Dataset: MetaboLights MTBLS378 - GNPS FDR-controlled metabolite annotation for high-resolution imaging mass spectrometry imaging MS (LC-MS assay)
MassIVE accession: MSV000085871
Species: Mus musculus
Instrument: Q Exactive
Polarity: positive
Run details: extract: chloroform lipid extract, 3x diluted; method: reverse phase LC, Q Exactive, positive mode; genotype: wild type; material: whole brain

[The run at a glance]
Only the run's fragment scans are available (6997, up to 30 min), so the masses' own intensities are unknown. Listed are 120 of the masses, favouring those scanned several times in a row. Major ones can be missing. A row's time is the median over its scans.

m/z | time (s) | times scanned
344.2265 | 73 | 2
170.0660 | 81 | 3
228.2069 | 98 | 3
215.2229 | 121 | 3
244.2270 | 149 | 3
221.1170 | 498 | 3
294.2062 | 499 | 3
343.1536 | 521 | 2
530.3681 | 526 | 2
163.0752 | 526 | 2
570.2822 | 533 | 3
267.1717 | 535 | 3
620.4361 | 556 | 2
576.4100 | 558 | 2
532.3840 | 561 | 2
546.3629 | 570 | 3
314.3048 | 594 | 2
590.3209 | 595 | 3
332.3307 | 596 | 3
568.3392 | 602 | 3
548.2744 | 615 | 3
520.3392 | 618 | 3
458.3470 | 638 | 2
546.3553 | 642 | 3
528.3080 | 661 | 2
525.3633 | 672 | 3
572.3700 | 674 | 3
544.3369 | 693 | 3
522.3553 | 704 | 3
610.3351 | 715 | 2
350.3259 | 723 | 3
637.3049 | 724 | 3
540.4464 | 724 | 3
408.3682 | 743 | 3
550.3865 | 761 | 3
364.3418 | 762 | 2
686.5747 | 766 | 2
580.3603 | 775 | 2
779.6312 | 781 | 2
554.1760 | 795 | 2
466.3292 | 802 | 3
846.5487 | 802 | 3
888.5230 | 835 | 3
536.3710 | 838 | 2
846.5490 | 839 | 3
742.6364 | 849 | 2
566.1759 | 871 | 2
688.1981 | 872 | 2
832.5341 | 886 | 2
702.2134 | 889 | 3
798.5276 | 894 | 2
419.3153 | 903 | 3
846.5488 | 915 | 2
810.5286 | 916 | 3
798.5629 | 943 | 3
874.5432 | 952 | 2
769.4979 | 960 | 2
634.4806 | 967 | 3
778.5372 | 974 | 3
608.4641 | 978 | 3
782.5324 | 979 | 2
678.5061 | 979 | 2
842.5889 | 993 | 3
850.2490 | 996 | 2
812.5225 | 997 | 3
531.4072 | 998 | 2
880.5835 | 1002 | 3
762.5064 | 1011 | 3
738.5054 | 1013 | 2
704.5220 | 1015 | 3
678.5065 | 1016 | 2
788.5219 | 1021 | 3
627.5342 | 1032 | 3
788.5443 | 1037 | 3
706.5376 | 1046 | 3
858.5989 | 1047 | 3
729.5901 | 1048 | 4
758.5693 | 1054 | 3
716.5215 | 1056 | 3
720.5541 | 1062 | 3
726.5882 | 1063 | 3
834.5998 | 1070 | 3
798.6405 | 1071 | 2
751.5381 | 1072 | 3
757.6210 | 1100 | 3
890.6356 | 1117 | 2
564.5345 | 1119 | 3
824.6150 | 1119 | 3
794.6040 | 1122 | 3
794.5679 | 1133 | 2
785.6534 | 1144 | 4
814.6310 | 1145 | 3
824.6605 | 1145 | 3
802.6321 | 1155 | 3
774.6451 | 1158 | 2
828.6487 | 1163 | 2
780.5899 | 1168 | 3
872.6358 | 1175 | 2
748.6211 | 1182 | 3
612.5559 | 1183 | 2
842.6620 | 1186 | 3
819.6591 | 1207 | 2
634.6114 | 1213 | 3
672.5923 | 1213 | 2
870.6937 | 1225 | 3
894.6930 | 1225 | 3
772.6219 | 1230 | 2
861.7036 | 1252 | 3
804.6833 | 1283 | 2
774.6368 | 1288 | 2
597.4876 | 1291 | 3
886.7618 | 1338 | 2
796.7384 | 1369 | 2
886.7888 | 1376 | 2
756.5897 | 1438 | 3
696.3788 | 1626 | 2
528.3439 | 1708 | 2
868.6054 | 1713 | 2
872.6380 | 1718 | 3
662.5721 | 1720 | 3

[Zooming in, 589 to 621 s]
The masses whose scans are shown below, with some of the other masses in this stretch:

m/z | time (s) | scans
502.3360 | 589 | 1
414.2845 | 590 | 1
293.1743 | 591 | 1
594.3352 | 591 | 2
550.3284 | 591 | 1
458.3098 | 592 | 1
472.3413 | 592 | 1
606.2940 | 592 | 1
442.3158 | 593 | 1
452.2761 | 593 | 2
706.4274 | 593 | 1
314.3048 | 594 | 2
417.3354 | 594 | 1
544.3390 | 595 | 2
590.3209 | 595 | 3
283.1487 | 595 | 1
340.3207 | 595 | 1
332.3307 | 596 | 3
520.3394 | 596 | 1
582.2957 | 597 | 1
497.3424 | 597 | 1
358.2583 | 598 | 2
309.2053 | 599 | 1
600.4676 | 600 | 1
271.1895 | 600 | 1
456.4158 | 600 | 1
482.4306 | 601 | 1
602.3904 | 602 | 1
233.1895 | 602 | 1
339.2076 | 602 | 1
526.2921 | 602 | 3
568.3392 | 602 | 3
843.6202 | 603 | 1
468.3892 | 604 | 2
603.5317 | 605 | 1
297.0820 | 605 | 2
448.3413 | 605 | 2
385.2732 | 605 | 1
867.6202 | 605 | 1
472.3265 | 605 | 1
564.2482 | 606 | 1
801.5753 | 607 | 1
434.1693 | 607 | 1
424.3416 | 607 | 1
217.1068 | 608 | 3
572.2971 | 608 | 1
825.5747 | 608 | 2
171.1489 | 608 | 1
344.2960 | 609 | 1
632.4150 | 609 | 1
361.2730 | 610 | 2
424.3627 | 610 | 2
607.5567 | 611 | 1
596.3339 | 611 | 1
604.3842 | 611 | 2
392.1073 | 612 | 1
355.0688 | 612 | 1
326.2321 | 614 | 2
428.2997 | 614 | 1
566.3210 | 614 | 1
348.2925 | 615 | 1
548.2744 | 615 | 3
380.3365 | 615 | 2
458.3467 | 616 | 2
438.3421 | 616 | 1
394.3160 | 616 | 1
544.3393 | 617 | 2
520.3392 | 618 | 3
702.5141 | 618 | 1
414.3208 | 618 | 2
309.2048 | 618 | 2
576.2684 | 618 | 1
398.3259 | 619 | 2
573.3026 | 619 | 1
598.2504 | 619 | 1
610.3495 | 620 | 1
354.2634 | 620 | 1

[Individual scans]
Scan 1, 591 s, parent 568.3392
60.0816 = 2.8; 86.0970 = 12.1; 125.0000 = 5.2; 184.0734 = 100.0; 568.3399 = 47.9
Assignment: [M+H]+ of LPC 22:6, C30H50NO7P; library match, given at the level the spectrum supports. The chain is known only by its carbons and double bonds.
Peak formulas, by exact mass: 568.3399 precursor | 125.0000 C2H6O4P+ | 86.0970 C5H12N+

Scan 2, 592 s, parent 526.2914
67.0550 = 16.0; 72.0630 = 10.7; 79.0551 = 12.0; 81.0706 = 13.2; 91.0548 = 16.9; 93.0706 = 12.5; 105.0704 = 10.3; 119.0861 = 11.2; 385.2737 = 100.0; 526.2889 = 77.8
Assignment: Level 3: LPE 22:6 | C27H44NO7P | [M+H]+. Double-bond position and branching are not determined.
Peak formulas, by exact mass: 526.2889 precursor | 119.0861 C9H11+ | 105.0704 C8H9+ | 93.0706 C7H9+ | 91.0548 C7H7+ | 81.0706 C6H9+ | 79.0551 C6H7+ | 67.0550 C5H7+

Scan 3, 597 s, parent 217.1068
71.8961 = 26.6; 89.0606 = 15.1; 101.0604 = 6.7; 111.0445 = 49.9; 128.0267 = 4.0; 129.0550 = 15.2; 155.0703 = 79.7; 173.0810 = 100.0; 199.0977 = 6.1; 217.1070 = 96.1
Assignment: Ion formula C10H17O5+; adduct and structure open. May be an in-source fragment. Confidence 0.99.
Peak formulas, by exact mass: 217.1070 precursor | 199.0977 C10H15O4+ | 173.0810 C8H13O4+ | 155.0703 C8H11O3+ | 129.0550 C6H9O3+ | 111.0445 C6H7O2+ | 101.0604 C5H9O2+ | 89.0606 C4H9O2+

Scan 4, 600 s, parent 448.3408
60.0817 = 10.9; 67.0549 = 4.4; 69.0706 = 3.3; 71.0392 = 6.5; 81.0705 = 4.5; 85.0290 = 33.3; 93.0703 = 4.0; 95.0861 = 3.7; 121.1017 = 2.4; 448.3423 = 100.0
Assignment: Lipid CAR 20:4 (C27H45NO4, [M+H]+), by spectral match.
Peak formulas, by exact mass: 448.3423 precursor | 95.0861 C7H11+ | 93.0703 C7H9+ | 85.0290 C4H5O2+ | 81.0705 C6H9+ | 69.0706 C5H9+ | 67.0549 C5H7+ | 60.0817 C3H10N+

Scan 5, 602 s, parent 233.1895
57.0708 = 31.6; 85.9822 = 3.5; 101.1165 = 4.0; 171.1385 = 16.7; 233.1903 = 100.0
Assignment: Ion C16H25O+, likely [M+H]+ of C16H24O; structure open. Confidence 0.72.
Peak formulas, by exact mass: 233.1903 precursor | 57.0708 C4H9+

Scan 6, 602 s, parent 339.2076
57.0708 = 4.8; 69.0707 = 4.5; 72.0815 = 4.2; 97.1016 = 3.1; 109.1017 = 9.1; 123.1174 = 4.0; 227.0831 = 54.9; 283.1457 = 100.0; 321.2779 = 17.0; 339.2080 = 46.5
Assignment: Formula candidates: C21H27N2O2+, score 0.42. Neutral losses: C4H8 to 283.1457. By mass alone: 109.1017 C8H13+.

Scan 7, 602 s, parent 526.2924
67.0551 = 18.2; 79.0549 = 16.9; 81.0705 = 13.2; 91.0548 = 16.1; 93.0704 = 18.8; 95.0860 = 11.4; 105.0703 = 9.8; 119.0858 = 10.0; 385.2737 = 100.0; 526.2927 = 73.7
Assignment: Lipid: LPE 22:6 (C27H44NO7P, [M+H]+). The chain is known only by its carbons and double bonds.
Peak formulas, by exact mass: 526.2927 precursor | 119.0858 C9H11+ | 105.0703 C8H9+ | 95.0860 C7H11+ | 93.0704 C7H9+ | 91.0548 C7H7+ | 81.0705 C6H9+ | 79.0549 C6H7+ | 67.0551 C5H7+

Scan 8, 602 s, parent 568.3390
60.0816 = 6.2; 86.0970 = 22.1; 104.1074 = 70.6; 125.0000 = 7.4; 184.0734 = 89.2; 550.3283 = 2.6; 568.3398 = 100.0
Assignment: Lipid: LPC 22:6 (C30H50NO7P, [M+H]+).
Peak formulas, by exact mass: 568.3398 precursor | 125.0000 C2H6O4P+ | 104.1074 C5H14NO+ | 86.0970 C5H12N+ | 60.0816 C3H10N+

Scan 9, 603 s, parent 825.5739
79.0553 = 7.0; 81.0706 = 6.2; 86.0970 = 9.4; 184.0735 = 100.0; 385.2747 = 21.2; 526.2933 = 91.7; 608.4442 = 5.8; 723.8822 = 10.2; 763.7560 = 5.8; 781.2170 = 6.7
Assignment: Ion formula probably C45H82N2O9P+.
Peak formulas, by exact mass: 526.2933 C27H45NO7P+ | 385.2747 C25H37O3+ | 86.0970 C5H12N+ | 81.0706 C6H9+ | 79.0553 C6H7+

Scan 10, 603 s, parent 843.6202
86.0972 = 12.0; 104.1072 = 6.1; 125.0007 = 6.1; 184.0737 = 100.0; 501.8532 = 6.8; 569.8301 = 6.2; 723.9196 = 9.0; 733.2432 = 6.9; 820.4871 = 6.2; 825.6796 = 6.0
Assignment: Ion C46H88N2O9P+, likely [M+NH4]+ of C46H84NO9P; structure open. Confidence 0.82.
Peak formulas, by exact mass: 125.0007 C2H6O4P+ | 104.1072 C5H14NO+ | 86.0972 C5H12N+
Ranked candidates for C46H84NO9P [M+NH4]+: CCCCCCCCCCCCCCCC(=O)OCC(COP(=O)([O-])OCC[N+](C)(C)C)OC(=O)CCCCCCCCCCCCCCCOc1ccccc1, p=0.27 | not listed, p=0.73

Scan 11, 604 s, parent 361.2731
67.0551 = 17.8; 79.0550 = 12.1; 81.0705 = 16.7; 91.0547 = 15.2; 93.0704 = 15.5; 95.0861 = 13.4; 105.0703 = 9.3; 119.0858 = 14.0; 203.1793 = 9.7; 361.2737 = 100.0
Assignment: Ion formula C23H37O3+; adduct and structure open. Confidence 1.00.
Peak formulas, by exact mass: 361.2737 precursor | 203.1793 C15H23+ | 119.0858 C9H11+ | 105.0703 C8H9+ | 95.0861 C7H11+ | 93.0704 C7H9+ | 91.0547 C7H7+ | 81.0705 C6H9+ | 79.0550 C6H7+ | 67.0551 C5H7+

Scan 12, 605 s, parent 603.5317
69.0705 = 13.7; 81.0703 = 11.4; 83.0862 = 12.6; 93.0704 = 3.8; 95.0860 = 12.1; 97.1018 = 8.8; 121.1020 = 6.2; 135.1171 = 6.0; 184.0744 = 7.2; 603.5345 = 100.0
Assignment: Formula candidates: C34H71N2O6+, score 0.34; C37H72NaO4+, score 0.11. By mass alone: 135.1171 C10H15+, 121.1020 C9H13+, 97.1018 C7H13+, 95.0860 C7H11+, 93.0704 C7H9+, 83.0862 C6H11+, 81.0703 C6H9+, 69.0705 C5H9+.

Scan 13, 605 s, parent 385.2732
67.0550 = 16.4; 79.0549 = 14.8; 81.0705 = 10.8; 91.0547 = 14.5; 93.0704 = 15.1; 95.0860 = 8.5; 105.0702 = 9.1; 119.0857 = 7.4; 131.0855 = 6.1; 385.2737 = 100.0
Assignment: Ion formula C25H37O3+; adduct and structure open. Confidence 0.99.
Peak formulas, by exact mass: 385.2737 precursor | 131.0855 C10H11+ | 119.0857 C9H11+ | 105.0702 C8H9+ | 95.0860 C7H11+ | 93.0704 C7H9+ | 91.0547 C7H7+ | 81.0705 C6H9+ | 79.0549 C6H7+ | 67.0550 C5H7+

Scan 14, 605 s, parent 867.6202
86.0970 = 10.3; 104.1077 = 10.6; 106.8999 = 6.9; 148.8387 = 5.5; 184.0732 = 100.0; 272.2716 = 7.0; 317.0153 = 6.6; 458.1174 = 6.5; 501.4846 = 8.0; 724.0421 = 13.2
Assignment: By mass alone: 104.1077 C5H14NO+, 86.0970 C5H12N+.

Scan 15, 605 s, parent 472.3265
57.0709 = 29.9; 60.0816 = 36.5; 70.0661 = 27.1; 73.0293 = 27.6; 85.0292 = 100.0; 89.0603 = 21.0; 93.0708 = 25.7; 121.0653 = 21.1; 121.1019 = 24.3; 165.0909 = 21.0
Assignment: Formula candidates: C25H46NO7+, score 0.73. Assuming C25H46NO7+: peaks explained: 165.0909 C10H13O2+, 121.1019 C9H13+, 121.0653 C8H9O+, 93.0708 C7H9+, 85.0292 C4H5O2+, 73.0293 C3H5O2+, 57.0709 C4H9+.

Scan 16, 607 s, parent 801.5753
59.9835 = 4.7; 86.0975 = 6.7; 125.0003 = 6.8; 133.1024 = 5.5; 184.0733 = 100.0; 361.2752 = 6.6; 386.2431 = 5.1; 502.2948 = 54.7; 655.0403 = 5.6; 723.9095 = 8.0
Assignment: Ion C43H82N2O9P+, likely [M+NH4]+ of C43H78NO9P; structure open. Confidence 0.81. Likely class: Glycerophospholipids.
Peak formulas, by exact mass: 502.2948 C25H45NO7P+ | 361.2752 C23H37O3+ | 133.1024 C10H13+ | 125.0003 C2H6O4P+ | 86.0975 C5H12N+

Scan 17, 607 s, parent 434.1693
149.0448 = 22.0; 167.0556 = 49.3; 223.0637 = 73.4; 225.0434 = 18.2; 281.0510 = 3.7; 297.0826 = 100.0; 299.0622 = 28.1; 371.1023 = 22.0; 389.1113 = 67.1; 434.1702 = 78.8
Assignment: Reads as siloxane background ion. Confidence 0.95.

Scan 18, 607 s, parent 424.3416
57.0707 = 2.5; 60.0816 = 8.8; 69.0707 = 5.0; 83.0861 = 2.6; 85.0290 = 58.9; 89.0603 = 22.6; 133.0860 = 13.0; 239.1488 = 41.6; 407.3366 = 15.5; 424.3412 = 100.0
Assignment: By mass alone: 89.0603 C4H9O2+, 85.0290 C4H5O2+, 69.0707 C5H9+, 60.0816 C3H10N+. Possible markers: 89.0603 (polyethylene glycol unit), 85.0290 (the acylcarnitine marker).

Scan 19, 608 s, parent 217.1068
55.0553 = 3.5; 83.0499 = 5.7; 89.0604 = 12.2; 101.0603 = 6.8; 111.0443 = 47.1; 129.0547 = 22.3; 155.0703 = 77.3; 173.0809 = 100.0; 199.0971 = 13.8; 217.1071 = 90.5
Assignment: Ion formula C10H17O5+; adduct and structure open. Confidence 0.99.
Peak formulas, by exact mass: 217.1071 precursor | 199.0971 C10H15O4+ | 173.0809 C8H13O4+ | 155.0703 C8H11O3+ | 129.0547 C6H9O3+ | 111.0443 C6H7O2+ | 101.0603 C5H9O2+ | 89.0604 C4H9O2+ | 83.0499 C5H7O+

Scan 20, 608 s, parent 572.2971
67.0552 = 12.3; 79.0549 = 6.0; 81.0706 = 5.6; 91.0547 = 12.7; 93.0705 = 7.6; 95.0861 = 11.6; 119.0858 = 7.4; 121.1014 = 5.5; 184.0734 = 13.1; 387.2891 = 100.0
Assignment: Ion formula C28H47NO9P+; adduct and structure open.

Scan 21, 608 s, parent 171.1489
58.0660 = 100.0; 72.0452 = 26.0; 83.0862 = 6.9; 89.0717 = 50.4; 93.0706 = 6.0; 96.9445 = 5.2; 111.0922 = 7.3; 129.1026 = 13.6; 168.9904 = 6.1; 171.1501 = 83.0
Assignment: Ion formula C9H19N2O+; adduct and structure open. Confidence 1.00.
Peak formulas, by exact mass: 171.1501 precursor | 129.1026 C6H13N2O+ | 111.0922 C6H11N2+ | 93.0706 C7H9+ | 89.0717 C3H9N2O+ | 83.0862 C6H11+ | 72.0452 C3H6NO+ | 58.0660 C3H8N+

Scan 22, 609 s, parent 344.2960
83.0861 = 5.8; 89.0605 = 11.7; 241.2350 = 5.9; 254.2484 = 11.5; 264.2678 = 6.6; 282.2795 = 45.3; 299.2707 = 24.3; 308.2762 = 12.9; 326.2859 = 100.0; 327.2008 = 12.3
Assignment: Formula candidates: C23H38NO+, score 0.89. If right, neutral C23H37NO, [M+H]+. Assuming C23H38NO+: assigned ions: 326.2859 C23H36N+, 254.2484 C16H32NO+, 83.0861 C6H11+. Neutral losses: H2O to 326.2859.

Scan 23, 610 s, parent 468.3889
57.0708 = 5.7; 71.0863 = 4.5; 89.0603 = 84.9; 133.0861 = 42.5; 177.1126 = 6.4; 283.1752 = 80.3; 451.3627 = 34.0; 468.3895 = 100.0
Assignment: Tentatively Hexaethylene glycol monododecyl ether, CCCCCCCCCCCCOCCOCCOCCOCCOCCOCCO or a related isomer (C24H50O7, [M+NH4]+). Confidence 0.52. Likely class: Organooxygen compounds.
Peak formulas, by exact mass: 468.3895 precursor | 283.1752 C12H27O7+ | 71.0863 C5H11+ | 57.0708 C4H9+
Ranked candidates for C24H50O7 [M+NH4]+: Hexaethylene glycol monododecyl ether, CCCCCCCCCCCCOCCOCCOCCOCCOCCOCCO, p=0.38 | not listed, p=0.62

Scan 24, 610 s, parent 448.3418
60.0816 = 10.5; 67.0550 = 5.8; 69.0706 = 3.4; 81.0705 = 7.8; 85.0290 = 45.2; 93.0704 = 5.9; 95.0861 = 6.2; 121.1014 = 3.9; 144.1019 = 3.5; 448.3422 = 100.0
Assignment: Lipid CAR 20:4 (C27H45NO4, [M+H]+), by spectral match. Double-bond position and branching are not determined. Compound class: acylcarnitine.
Peak formulas, by exact mass: 448.3422 precursor | 144.1019 C7H14NO2+ | 121.1014 C9H13+ | 95.0861 C7H11+ | 93.0704 C7H9+ | 85.0290 C4H5O2+ | 81.0705 C6H9+ | 69.0706 C5H9+ | 67.0550 C5H7+ | 60.0816 C3H10N+

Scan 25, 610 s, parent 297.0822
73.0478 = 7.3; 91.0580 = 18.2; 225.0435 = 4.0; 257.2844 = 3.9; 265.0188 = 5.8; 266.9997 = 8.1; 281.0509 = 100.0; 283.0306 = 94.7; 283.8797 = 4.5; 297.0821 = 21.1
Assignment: Reads as iron adduct ion (FeC10H25O4S+). Confidence 0.68.

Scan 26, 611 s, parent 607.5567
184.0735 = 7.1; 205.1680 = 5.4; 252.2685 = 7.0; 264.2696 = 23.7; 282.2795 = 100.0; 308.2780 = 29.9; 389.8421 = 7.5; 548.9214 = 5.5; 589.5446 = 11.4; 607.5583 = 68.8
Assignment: Formula candidates: C41H71N2O+, score 0.36.

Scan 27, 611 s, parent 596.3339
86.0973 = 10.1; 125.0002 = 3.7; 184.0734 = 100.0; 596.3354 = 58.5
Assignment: Formula candidates: C31H51NO8P+, score 0.36. By mass alone: 86.0973 C5H12N+.

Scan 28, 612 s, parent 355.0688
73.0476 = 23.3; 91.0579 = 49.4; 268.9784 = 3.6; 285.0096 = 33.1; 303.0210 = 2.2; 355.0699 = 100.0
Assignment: Reads as siloxane background ion. Confidence 0.95.

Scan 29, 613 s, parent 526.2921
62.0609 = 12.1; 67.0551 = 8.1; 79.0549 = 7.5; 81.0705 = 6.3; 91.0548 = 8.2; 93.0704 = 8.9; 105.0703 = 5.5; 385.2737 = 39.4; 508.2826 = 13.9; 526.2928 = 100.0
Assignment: Fragments are those of a lysophosphatidylethanolamine. Mass fits LPE 22:6, C27H44NO7P, as [M+H]+. The chain is known only by its carbons and double bonds.
Peak formulas, by exact mass: 526.2928 precursor | 508.2826 C27H43NO6P+ | 105.0703 C8H9+ | 93.0704 C7H9+ | 91.0548 C7H7+ | 81.0705 C6H9+ | 79.0549 C6H7+ | 67.0551 C5H7+ | 62.0609 C2H8NO+

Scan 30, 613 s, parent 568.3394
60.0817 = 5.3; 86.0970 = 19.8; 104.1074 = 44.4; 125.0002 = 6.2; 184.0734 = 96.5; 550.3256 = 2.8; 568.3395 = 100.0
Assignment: Level 3: LPC 22:6 | C30H50NO7P | [M+H]+.
Peak formulas, by exact mass: 568.3395 precursor | 125.0002 C2H6O4P+ | 104.1074 C5H14NO+ | 86.0970 C5H12N+ | 60.0817 C3H10N+

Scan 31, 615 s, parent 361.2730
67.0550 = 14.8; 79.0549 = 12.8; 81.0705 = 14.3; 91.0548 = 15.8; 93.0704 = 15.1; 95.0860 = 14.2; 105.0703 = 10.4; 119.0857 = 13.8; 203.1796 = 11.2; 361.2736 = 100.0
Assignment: Ion formula C23H37O3+; adduct and structure open. Confidence 1.00.
Peak formulas, by exact mass: 361.2736 precursor | 203.1796 C15H23+ | 119.0857 C9H11+ | 105.0703 C8H9+ | 95.0860 C7H11+ | 93.0704 C7H9+ | 91.0548 C7H7+ | 81.0705 C6H9+ | 79.0549 C6H7+ | 67.0550 C5H7+

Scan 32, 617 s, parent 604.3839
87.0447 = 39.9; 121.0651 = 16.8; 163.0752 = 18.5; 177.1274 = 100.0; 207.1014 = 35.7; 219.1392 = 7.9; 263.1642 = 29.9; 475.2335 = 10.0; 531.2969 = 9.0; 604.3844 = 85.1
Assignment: [M+NH4]+ of C34H50O8, probably Cc1cc(CCC(=O)OCCOCCOCCOC(=O)CCc2cc(C)c(O)c(C(C)(C)C)c2)cc(C(C)(C)C)c1O. Confidence 0.83. Likely class: Benzene and substituted derivatives.
Peak formulas, by exact mass: 604.3844 precursor | 531.2969 C30H43O8+ | 475.2335 C26H35O8+ | 263.1642 C16H23O3+ | 219.1392 C14H19O2+ | 177.1274 C12H17O+ | 163.0752 C10H11O2+ | 121.0651 C8H9O+ | 87.0447 C4H7O2+
Ranked candidates for C34H50O8 [M+NH4]+: Cc1cc(CCC(=O)OCCOCCOCCOC(=O)CCc2cc(C)c(O)c(C(C)(C)C)c2)cc(C(C)(C)C)c1O, p=0.83 | not listed, p=0.17

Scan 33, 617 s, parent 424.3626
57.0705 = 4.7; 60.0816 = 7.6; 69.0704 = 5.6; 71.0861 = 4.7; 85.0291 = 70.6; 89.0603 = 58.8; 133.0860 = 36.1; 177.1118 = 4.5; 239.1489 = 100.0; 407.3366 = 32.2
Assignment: Likely Laureth-5, CCCCCCCCCCCCOCCOCCOCCOCCOCCO or a close isomer (C22H46O6, [M+NH4]+). Confidence 0.88.
Peak formulas, by exact mass: 407.3366 C22H47O6+ | 239.1489 C10H23O6+ | 85.0291 C4H5O2+ | 71.0861 C5H11+ | 69.0704 C5H9+ | 57.0705 C4H9+
Ranked candidates for C22H46O6 [M+NH4]+: Laureth-5, CCCCCCCCCCCCOCCOCCOCCOCCOCCO, p=0.36 | not listed, p=0.64

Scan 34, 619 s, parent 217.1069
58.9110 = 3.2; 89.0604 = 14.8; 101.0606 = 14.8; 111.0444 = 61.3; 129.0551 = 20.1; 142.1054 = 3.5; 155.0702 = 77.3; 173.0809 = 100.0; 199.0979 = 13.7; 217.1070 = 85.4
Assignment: Ion formula C10H17O5+; adduct and structure open. A better scan would help confirm this. Confidence 0.97.
Peak formulas, by exact mass: 217.1070 precursor | 199.0979 C10H15O4+ | 173.0809 C8H13O4+ | 155.0702 C8H11O3+ | 129.0551 C6H9O3+ | 111.0444 C6H7O2+ | 101.0606 C5H9O2+ | 89.0604 C4H9O2+

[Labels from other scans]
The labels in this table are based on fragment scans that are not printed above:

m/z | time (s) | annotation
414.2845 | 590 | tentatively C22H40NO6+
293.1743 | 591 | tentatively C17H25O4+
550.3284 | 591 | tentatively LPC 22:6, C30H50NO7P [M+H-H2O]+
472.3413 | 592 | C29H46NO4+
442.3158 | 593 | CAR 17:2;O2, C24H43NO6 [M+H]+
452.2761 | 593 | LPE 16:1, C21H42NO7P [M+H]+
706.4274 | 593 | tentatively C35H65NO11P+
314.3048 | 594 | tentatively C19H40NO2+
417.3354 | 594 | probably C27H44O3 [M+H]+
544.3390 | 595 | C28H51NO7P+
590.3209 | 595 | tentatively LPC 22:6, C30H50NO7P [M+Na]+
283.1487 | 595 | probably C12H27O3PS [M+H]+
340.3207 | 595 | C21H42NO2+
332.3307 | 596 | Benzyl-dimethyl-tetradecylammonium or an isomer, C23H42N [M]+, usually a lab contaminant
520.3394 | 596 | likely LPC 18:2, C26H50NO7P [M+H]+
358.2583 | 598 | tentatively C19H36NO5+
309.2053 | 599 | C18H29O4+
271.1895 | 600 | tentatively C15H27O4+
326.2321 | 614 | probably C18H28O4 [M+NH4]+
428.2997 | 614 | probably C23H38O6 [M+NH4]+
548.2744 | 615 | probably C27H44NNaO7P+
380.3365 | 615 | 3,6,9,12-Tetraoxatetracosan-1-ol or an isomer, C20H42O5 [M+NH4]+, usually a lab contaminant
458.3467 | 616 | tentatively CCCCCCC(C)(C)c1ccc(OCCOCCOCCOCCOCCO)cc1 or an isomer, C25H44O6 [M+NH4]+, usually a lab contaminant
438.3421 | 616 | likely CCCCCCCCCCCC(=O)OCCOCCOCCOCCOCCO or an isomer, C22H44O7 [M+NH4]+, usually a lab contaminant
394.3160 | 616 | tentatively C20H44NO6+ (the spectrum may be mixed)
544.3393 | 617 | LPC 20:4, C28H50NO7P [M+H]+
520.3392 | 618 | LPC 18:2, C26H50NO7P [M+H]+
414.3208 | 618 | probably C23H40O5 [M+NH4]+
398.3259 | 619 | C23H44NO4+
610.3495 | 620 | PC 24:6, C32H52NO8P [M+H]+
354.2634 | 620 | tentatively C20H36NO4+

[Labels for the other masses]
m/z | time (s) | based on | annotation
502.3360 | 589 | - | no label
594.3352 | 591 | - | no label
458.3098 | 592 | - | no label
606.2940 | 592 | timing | probably [M+K]+ of the molecule that gives 590.3209 (tentatively LPC 22:6)
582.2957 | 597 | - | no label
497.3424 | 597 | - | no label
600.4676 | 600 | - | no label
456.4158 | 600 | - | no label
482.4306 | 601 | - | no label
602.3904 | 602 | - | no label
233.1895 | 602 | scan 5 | probably C16H24O [M+H]+
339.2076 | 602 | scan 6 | no label
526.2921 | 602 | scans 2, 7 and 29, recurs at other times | LPE 22:6, C27H44NO7P [M+H]+ (perhaps background, or a peak's tail)
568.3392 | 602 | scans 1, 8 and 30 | putatively LPC 22:6, C30H50NO7P [M+H]+
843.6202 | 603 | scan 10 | probably C46H84NO9P [M+NH4]+
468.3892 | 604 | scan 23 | tentatively Hexaethylene glycol monododecyl ether or an isomer, C24H50O7 [M+NH4]+, usually a lab contaminant
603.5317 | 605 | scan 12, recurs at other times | no label (perhaps background, or a peak's tail)
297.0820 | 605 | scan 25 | probably an iron adduct ion
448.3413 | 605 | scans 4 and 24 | putatively CAR 20:4, C27H45NO4 [M+H]+
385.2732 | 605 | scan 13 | C25H37O3+
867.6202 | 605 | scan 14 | no label
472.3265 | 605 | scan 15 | no label
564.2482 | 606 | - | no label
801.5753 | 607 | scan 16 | probably C43H78NO9P [M+NH4]+
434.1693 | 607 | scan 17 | probably a siloxane background ion
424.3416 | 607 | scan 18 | no label
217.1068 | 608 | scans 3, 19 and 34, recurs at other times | C10H17O5+ (perhaps background, or a peak's tail)
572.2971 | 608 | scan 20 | probably C28H47NO9P+
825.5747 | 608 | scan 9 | tentatively C45H82N2O9P+
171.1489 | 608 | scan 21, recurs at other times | C9H19N2O+ (perhaps background, or a peak's tail)
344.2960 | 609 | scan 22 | no label
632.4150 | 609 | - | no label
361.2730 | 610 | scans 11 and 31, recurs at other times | C23H37O3+ (perhaps background, or a peak's tail)
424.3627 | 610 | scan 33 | likely Laureth-5 or an isomer, C22H46O6 [M+NH4]+, usually a lab contaminant
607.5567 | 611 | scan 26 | no label
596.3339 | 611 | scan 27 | no label
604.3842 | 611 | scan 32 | likely Cc1cc(CCC(=O)OCCOCCOCCOC(=O)CCc2cc(C)c(O)c(C(C)(C)C)c2)cc(C(C)(C)C)c1O, C34H50O8 [M+NH4]+, usually a lab contaminant
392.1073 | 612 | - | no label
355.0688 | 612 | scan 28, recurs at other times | probably a siloxane background ion (perhaps background, or a peak's tail)
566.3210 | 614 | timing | probably [M+Na]+ of the molecule that gives 544.3393 (LPC 20:4)
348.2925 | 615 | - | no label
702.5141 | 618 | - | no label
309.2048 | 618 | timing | probably [M+H]+ of the molecule that gives 326.2321 (C18H28O4)
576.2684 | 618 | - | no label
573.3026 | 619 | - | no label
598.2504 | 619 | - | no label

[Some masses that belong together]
- At 595 s, 2 masses probably come from one molecule, tentatively LPC 22:6 (C30H50NO7P): 590.3209 [M+Na]+ and 606.2940 [M+K]+.
- At 614 s, 2 masses probably come from one molecule, C18H28O4: 326.2321 [M+NH4]+ and 309.2048 [M+H]+.
- At 617 s, 2 masses probably come from one molecule, LPC 20:4 (C28H50NO7P): 544.3393 [M+H]+ and 566.3210 [M+Na]+.